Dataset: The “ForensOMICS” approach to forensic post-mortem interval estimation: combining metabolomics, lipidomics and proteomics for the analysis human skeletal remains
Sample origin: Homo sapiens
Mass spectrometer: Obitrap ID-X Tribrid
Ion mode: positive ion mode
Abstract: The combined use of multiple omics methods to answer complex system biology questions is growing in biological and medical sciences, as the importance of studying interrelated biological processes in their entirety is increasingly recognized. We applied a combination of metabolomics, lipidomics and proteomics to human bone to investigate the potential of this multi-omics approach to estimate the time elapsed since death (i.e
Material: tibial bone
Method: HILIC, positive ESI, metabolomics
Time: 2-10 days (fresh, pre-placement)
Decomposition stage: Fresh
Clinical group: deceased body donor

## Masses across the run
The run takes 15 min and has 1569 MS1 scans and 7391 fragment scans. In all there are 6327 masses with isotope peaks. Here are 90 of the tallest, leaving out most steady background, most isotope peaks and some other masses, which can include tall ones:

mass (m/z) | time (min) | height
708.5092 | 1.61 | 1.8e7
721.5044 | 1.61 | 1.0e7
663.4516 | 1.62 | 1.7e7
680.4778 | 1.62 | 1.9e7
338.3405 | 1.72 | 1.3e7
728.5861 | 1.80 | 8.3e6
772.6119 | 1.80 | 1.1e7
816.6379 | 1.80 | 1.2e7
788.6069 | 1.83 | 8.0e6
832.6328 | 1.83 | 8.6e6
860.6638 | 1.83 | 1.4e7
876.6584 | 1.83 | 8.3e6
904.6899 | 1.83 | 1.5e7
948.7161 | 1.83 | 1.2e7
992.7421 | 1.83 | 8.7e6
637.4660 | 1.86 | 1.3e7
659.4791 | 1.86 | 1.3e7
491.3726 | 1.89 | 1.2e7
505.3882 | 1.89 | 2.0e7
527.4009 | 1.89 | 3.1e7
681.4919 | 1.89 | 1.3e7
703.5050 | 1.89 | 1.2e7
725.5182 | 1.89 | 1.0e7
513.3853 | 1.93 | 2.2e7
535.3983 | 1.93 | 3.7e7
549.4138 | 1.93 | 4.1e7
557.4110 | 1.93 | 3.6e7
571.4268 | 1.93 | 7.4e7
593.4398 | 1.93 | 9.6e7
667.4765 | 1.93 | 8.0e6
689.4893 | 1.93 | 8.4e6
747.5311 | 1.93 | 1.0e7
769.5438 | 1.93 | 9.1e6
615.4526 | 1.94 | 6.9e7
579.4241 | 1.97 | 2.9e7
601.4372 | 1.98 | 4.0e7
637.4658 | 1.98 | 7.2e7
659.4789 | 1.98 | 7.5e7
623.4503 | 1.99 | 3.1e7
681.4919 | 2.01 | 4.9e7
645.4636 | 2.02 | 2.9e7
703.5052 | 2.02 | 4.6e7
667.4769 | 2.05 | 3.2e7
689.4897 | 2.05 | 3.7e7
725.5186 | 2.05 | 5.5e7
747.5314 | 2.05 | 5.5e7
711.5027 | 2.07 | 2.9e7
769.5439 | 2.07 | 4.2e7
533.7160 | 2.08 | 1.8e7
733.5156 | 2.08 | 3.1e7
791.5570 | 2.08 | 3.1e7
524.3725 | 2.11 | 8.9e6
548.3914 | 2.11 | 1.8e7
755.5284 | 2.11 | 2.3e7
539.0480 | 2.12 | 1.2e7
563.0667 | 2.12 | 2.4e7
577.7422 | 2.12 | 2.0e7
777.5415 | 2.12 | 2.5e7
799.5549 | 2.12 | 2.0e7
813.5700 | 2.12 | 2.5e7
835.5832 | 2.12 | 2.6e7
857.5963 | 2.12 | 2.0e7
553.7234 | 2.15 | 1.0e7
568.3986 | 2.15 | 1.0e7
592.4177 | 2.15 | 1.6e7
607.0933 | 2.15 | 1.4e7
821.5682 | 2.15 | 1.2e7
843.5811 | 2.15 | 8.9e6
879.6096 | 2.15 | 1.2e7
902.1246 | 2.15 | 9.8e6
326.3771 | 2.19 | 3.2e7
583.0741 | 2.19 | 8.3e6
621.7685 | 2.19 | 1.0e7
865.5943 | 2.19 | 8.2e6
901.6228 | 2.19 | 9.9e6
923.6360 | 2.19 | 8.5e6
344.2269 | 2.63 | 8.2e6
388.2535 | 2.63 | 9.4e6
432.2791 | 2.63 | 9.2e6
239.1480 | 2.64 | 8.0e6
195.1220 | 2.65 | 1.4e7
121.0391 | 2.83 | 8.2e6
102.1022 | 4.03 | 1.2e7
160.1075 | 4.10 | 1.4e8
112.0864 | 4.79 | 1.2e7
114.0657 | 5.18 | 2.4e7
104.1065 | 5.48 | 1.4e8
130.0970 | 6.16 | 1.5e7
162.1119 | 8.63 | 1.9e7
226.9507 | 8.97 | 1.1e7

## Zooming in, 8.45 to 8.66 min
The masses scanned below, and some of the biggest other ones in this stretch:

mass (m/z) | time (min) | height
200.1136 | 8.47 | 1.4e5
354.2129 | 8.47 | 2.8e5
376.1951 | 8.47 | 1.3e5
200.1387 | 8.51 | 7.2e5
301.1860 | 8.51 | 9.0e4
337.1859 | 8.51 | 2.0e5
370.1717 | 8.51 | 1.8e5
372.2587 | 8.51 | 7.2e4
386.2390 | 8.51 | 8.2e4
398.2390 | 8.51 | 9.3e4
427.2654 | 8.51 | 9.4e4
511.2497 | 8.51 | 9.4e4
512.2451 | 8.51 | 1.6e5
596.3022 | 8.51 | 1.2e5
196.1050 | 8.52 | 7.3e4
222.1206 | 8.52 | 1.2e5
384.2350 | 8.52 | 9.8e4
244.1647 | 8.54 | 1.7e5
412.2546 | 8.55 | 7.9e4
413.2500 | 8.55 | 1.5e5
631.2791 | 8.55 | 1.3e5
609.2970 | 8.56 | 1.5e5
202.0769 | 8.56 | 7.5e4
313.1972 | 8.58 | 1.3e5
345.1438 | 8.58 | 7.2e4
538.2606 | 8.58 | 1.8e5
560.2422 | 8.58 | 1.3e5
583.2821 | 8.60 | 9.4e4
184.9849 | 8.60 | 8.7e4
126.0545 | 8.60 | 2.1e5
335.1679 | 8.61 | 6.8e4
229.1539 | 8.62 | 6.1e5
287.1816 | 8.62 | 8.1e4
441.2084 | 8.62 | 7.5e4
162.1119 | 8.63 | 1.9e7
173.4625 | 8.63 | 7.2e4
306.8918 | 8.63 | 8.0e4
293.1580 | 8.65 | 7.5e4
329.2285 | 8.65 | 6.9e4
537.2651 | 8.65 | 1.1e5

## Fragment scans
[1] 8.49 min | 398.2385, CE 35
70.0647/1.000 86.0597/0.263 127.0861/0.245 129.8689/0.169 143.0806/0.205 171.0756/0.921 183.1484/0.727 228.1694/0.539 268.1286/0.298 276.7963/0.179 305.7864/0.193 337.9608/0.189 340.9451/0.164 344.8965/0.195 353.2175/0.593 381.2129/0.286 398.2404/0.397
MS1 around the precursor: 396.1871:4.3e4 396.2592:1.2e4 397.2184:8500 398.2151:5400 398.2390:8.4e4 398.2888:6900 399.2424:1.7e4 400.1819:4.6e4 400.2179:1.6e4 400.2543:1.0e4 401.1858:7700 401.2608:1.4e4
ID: Precursor loses CH3NO to 353.2175.

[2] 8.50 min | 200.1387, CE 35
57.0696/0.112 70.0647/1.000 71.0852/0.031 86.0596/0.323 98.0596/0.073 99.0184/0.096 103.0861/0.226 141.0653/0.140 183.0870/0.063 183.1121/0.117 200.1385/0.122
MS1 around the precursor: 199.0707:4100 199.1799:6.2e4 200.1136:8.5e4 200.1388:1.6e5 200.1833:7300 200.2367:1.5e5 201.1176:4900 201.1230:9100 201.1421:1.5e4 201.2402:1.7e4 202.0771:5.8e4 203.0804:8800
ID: Ion C9H18N3O2+, likely [M+H]+ of C9H17N3O2; structure open. Estimated probability 0.88. Class: Carboxylic acids and derivatives. The spectrum may be mixed.
Chance of each structure for C9H17N3O2 [M+H]+: N-(4-amino-4-oxobutyl)pyrrolidine-2-carboxamide, NC(=O)CCCNC(=O)C1CCCN1 (19%); 2-amino-N-(4-amino-4-oxobutyl)pent-4-enamide, C=CCC(N)C(=O)NCCCC(N)=O (4%); not listed (77%)
Peak assignments: 57.0696: C4H9+ (C5H9N3O2 lost); 70.0647: C4H8N+ (C5H10N2O2 lost); 86.0596: C4H8NO+ (C5H10N2O lost); 98.0596: C5H8NO+ (C4H10N2O lost); 99.0184: C3H3N2O2+ (C6H15N lost); 103.0861: C4H11N2O+ (C5H7NO lost); 141.0653: C6H9N2O2+ (C3H9N lost); 183.1121: C9H15N2O2+ (NH3 lost); 200.1385: precursor

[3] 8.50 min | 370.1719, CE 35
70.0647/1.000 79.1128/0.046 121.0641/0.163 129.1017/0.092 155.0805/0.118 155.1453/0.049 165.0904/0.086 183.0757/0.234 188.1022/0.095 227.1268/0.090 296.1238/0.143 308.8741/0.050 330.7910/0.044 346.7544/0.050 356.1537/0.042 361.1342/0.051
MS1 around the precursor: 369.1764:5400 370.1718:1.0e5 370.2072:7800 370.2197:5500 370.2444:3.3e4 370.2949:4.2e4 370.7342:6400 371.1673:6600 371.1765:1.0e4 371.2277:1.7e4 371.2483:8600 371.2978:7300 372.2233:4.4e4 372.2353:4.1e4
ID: Tentative composition C15H24N5O6+. Estimated probability 0.61.
Peak assignments: 70.0647: C4H8N+; 121.0641: C8H9O+; 129.1017: C6H13N2O+; 155.0805: C7H11N2O2+; 165.0904: C10H13O2+; 183.0757: C8H11N2O3+ (C7H13N3O3 lost); 188.1022: C7H14N3O3+ (C8H10N2O3 lost); 227.1268: C12H19O4+ (C3H5N5O2 lost); 356.1537: C14H22N5O6+ (CH2 lost)

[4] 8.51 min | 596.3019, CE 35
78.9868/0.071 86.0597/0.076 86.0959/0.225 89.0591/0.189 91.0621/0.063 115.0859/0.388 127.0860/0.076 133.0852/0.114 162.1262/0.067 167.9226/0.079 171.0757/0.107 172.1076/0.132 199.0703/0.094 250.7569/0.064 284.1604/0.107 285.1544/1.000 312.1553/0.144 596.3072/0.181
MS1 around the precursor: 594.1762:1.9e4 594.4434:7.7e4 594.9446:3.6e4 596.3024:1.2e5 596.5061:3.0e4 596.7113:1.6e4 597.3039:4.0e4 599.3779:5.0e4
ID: No confident match or formula.

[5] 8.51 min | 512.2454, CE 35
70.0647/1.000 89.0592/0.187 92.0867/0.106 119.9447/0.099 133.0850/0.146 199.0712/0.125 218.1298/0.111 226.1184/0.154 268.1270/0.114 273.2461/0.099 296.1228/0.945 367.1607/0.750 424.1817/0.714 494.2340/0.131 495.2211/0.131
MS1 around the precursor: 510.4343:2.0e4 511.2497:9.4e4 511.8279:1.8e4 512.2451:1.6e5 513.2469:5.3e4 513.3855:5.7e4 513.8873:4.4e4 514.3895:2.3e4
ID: Precursor loses H2O to 494.2340.

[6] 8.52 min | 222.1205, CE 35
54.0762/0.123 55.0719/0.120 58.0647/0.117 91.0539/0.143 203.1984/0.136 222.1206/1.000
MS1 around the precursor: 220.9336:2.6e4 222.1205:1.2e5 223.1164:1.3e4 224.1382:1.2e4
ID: Comes out with scan 2, and the two masses fit one molecule, C9H17N3O2, as [M+H]+ there and [M+Na]+ here. So this ion is probably C9H17N3NaO2+.

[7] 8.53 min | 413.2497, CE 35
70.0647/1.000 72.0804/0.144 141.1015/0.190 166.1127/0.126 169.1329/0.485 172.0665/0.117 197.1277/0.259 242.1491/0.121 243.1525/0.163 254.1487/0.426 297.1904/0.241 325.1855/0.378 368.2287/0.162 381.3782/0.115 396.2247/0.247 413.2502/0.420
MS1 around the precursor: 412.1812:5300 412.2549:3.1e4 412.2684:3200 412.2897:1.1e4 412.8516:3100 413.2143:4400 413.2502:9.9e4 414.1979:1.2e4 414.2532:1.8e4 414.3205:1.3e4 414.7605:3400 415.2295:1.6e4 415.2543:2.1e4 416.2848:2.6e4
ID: Tentative composition C18H33N6O5+. Estimated probability 0.54.
Peak assignments: 70.0647: C4H8N+; 72.0804: C4H10N+; 141.1015: C7H13N2O+; 169.1329: C9H17N2O+; 197.1277: C10H17N2O2+; 242.1491: C11H20N3O3+ (C7H13N3O2 lost); 254.1487: C12H20N3O3+ (C6H13N3O2 lost); 297.1904: C14H25N4O3+ (C4H8N2O2 lost); 325.1855: C15H25N4O4+ (C3H8N2O lost); 413.2502: precursor

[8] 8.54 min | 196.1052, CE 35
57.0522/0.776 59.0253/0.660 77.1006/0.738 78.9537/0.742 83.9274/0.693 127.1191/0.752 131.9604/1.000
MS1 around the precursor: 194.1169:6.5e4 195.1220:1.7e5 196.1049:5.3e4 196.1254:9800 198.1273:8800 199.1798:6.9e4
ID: Tentative composition C7H15N3NaO2+. Another ion of the same compound would help confirm this. Some main peaks are unassigned, so the spectrum may be mixed.

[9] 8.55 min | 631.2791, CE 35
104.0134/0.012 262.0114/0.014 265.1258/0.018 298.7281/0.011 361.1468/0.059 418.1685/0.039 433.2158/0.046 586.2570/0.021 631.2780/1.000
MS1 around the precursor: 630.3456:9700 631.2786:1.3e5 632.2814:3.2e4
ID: Tentative composition C26H40N8NaO9+. Another ion of the same compound would help confirm this. Estimated probability 0.70.
Peak assignments: 586.2570: C25H37N7NaO8+ (CH3NO lost); 631.2780: precursor

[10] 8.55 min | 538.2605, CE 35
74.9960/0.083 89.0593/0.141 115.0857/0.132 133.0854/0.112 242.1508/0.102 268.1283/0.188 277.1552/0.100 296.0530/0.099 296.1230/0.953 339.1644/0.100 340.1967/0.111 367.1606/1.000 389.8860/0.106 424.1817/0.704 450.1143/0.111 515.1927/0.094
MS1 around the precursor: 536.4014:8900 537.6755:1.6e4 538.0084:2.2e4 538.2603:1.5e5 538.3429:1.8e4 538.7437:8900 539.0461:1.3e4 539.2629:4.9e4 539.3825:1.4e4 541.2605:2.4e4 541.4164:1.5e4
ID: No annotation.

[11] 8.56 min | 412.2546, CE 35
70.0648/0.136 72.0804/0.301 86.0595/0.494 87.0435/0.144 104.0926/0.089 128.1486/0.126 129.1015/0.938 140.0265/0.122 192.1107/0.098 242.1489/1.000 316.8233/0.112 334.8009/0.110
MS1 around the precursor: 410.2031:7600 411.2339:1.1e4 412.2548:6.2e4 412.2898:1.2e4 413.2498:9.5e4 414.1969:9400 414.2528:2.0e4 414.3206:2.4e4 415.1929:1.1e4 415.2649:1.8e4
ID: No confident match or formula.

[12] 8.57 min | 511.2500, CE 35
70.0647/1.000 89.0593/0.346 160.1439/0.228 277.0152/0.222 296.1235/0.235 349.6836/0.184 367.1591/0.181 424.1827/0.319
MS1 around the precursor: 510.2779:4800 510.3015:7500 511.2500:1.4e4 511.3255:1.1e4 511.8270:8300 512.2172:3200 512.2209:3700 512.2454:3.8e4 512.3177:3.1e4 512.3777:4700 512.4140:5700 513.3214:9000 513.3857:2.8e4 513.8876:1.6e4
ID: Unassigned. The spectrum may be mixed.

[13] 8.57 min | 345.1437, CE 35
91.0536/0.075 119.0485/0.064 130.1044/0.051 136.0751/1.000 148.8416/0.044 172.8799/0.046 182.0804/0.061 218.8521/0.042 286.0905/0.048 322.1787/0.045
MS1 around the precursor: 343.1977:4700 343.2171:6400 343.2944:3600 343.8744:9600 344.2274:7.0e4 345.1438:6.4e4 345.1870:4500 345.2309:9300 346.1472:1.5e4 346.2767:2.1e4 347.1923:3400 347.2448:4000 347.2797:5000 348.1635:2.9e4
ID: Tentatively Tyr-Tyr, NC(Cc1ccc(O)cc1)C(=O)NC(Cc1ccc(O)cc1)C(=O)O or a related isomer (C18H20N2O5, [M+H]+). Estimated probability 0.67. Class: Carboxylic acids and derivatives.
Peak assignments: 91.0536: C7H7+; 119.0485: C8H7O+; 136.0751: C8H10NO+; 182.0804: C9H12NO3+ (C9H9NO2 lost)

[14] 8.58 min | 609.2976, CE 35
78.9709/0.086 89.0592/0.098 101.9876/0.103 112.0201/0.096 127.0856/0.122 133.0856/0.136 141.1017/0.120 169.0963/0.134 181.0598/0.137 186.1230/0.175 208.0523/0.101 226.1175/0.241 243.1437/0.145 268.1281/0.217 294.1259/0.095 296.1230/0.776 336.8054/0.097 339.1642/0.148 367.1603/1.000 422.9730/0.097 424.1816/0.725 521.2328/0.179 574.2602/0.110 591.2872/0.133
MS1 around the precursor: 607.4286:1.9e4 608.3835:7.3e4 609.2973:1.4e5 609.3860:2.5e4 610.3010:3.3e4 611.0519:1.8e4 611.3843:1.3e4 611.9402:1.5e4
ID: Tentative composition C26H41N8O9+. Estimated probability 0.72.
Peak assignments: 89.0592: C4H9O2+; 127.0856: C6H11N2O+; 133.0856: C6H13O3+; 141.1017: C7H13N2O+; 169.0963: C8H13N2O2+; 181.0598: C8H9N2O3+; 186.1230: C8H16N3O2+; 226.1175: C10H16N3O3+; 243.1437: C10H19N4O3+; 521.2328: C23H33N6O8+ (C3H8N2O lost); 574.2602: C26H36N7O8+ (H2O + NH3 lost); 591.2872: C26H39N8O8+ (H2O lost)

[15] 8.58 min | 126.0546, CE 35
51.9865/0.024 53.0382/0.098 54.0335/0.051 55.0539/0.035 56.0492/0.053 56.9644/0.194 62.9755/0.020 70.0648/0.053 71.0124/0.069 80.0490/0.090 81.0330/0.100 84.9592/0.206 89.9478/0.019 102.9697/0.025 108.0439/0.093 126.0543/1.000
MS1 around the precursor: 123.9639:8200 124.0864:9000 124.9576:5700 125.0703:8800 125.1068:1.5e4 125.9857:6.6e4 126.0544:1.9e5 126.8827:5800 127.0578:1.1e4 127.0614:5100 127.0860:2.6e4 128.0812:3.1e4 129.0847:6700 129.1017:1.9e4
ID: Ion C6H8NO2+, likely [M+H]+ of C6H7NO2; structure open. Estimated probability 0.79.
Chance of each structure for C6H7NO2 [M+H]+: 7-methyl-4H-1,4-oxazepin-5-one, CC1=CC(=O)NC=CO1 (9%); 2-methyl-4H-1,4-oxazepin-5-one, CC1=CNC(=O)C=CO1 (6%); Cc1occc(=O)c1N (in silico) (4%); 2-methyl-1,4-oxazepin-6-ol, CC1=CN=CC(O)=CO1 (3%); Cc1c(N)occc1=O (in silico) (3%); not listed (75%)
Peak assignments: 53.0382: C4H5+ (C2H3NO2 lost); 54.0335: C3H4N+ (C3H4O2 lost); 55.0539: C4H7+ (C2HNO2 lost); 56.0492: C3H6N+ (C3H2O2 lost); 70.0648: C4H8N+ (C2O2 lost); 71.0124: C3H3O2+ (C3H5N lost); 80.0490: C5H6N+ (CH2O2 lost); 81.0330: C5H5O+ (CH3NO lost); 108.0439: C6H6NO+ (H2O lost); 126.0543: precursor

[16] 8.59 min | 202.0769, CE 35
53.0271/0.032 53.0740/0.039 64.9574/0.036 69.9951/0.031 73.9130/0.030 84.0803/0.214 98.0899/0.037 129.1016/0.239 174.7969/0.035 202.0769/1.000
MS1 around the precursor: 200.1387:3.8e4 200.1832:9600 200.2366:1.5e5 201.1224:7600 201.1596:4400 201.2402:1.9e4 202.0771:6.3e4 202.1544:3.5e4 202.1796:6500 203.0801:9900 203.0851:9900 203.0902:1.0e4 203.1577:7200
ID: No annotation.

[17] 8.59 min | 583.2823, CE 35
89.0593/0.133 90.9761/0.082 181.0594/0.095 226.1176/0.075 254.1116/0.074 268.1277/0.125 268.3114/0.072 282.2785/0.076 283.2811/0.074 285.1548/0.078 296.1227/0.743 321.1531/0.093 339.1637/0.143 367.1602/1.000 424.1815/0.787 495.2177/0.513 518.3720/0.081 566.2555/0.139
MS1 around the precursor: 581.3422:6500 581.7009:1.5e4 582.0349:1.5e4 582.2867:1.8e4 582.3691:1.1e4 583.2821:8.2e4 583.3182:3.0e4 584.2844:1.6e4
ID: Precursor loses NH3 to 566.2555.

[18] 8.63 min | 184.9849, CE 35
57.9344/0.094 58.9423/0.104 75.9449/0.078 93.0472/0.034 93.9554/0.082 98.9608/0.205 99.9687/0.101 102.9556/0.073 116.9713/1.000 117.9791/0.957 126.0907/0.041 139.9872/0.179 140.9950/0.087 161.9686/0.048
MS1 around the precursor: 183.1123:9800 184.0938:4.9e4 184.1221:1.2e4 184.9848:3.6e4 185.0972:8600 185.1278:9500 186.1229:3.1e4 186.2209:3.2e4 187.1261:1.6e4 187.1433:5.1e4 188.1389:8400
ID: Likely inorganic or metal-containing ion. Estimated probability 0.80.

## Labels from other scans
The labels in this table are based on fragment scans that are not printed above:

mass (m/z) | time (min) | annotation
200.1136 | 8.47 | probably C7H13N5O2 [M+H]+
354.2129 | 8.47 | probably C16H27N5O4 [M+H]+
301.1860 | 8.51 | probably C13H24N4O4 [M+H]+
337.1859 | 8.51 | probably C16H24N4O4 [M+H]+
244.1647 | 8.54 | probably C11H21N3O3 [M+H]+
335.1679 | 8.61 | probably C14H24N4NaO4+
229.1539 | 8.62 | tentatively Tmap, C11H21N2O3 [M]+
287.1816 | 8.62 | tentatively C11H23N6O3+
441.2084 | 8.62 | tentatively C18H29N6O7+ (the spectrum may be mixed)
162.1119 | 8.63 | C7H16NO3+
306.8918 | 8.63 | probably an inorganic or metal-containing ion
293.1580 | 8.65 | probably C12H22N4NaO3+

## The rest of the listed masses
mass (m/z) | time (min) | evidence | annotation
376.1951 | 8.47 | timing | probably [M+Na]+ of the molecule that gives 354.2129 (C16H27N5O4)
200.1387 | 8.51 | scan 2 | probably C9H17N3O2 [M+H]+ (the spectrum may be mixed)
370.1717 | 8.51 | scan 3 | tentatively C15H24N5O6+
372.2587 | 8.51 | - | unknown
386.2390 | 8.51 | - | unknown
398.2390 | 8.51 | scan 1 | unknown
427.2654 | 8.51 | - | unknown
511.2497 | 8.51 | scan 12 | unknown
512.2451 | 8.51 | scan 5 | unknown
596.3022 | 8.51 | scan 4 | unknown
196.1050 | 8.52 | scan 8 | tentatively C7H15N3NaO2+ (the spectrum may be mixed)
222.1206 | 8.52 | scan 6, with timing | probably [M+Na]+ of the molecule that gives 200.1387 (C9H17N3O2)
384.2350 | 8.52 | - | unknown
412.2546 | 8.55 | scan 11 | unknown
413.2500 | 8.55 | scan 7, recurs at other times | tentatively C18H33N6O5+ (perhaps background, or a peak's tail)
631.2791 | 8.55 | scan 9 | tentatively C26H40N8NaO9+
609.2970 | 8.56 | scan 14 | tentatively C26H41N8O9+
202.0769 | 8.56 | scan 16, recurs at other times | unknown (perhaps background, or a peak's tail)
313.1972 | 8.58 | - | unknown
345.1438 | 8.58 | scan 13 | tentatively Tyr-Tyr or an isomer, C18H20N2O5 [M+H]+
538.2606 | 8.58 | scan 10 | unknown
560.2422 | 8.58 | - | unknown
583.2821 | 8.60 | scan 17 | unknown
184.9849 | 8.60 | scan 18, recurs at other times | probably an inorganic or metal-containing ion (perhaps background, or a peak's tail)
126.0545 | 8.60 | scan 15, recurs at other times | probably C6H7NO2 [M+H]+ (perhaps background, or a peak's tail)
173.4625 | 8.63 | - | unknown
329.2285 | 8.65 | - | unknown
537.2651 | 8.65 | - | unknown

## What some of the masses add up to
- At 8.47 min, 2 masses probably come from one molecule, C16H27N5O4: 354.2129 [M+H]+ and 376.1951 [M+Na]+.
- At 8.51 min, 2 masses probably come from one molecule, C9H17N3O2: 200.1387 [M+H]+ and 222.1206 [M+Na]+.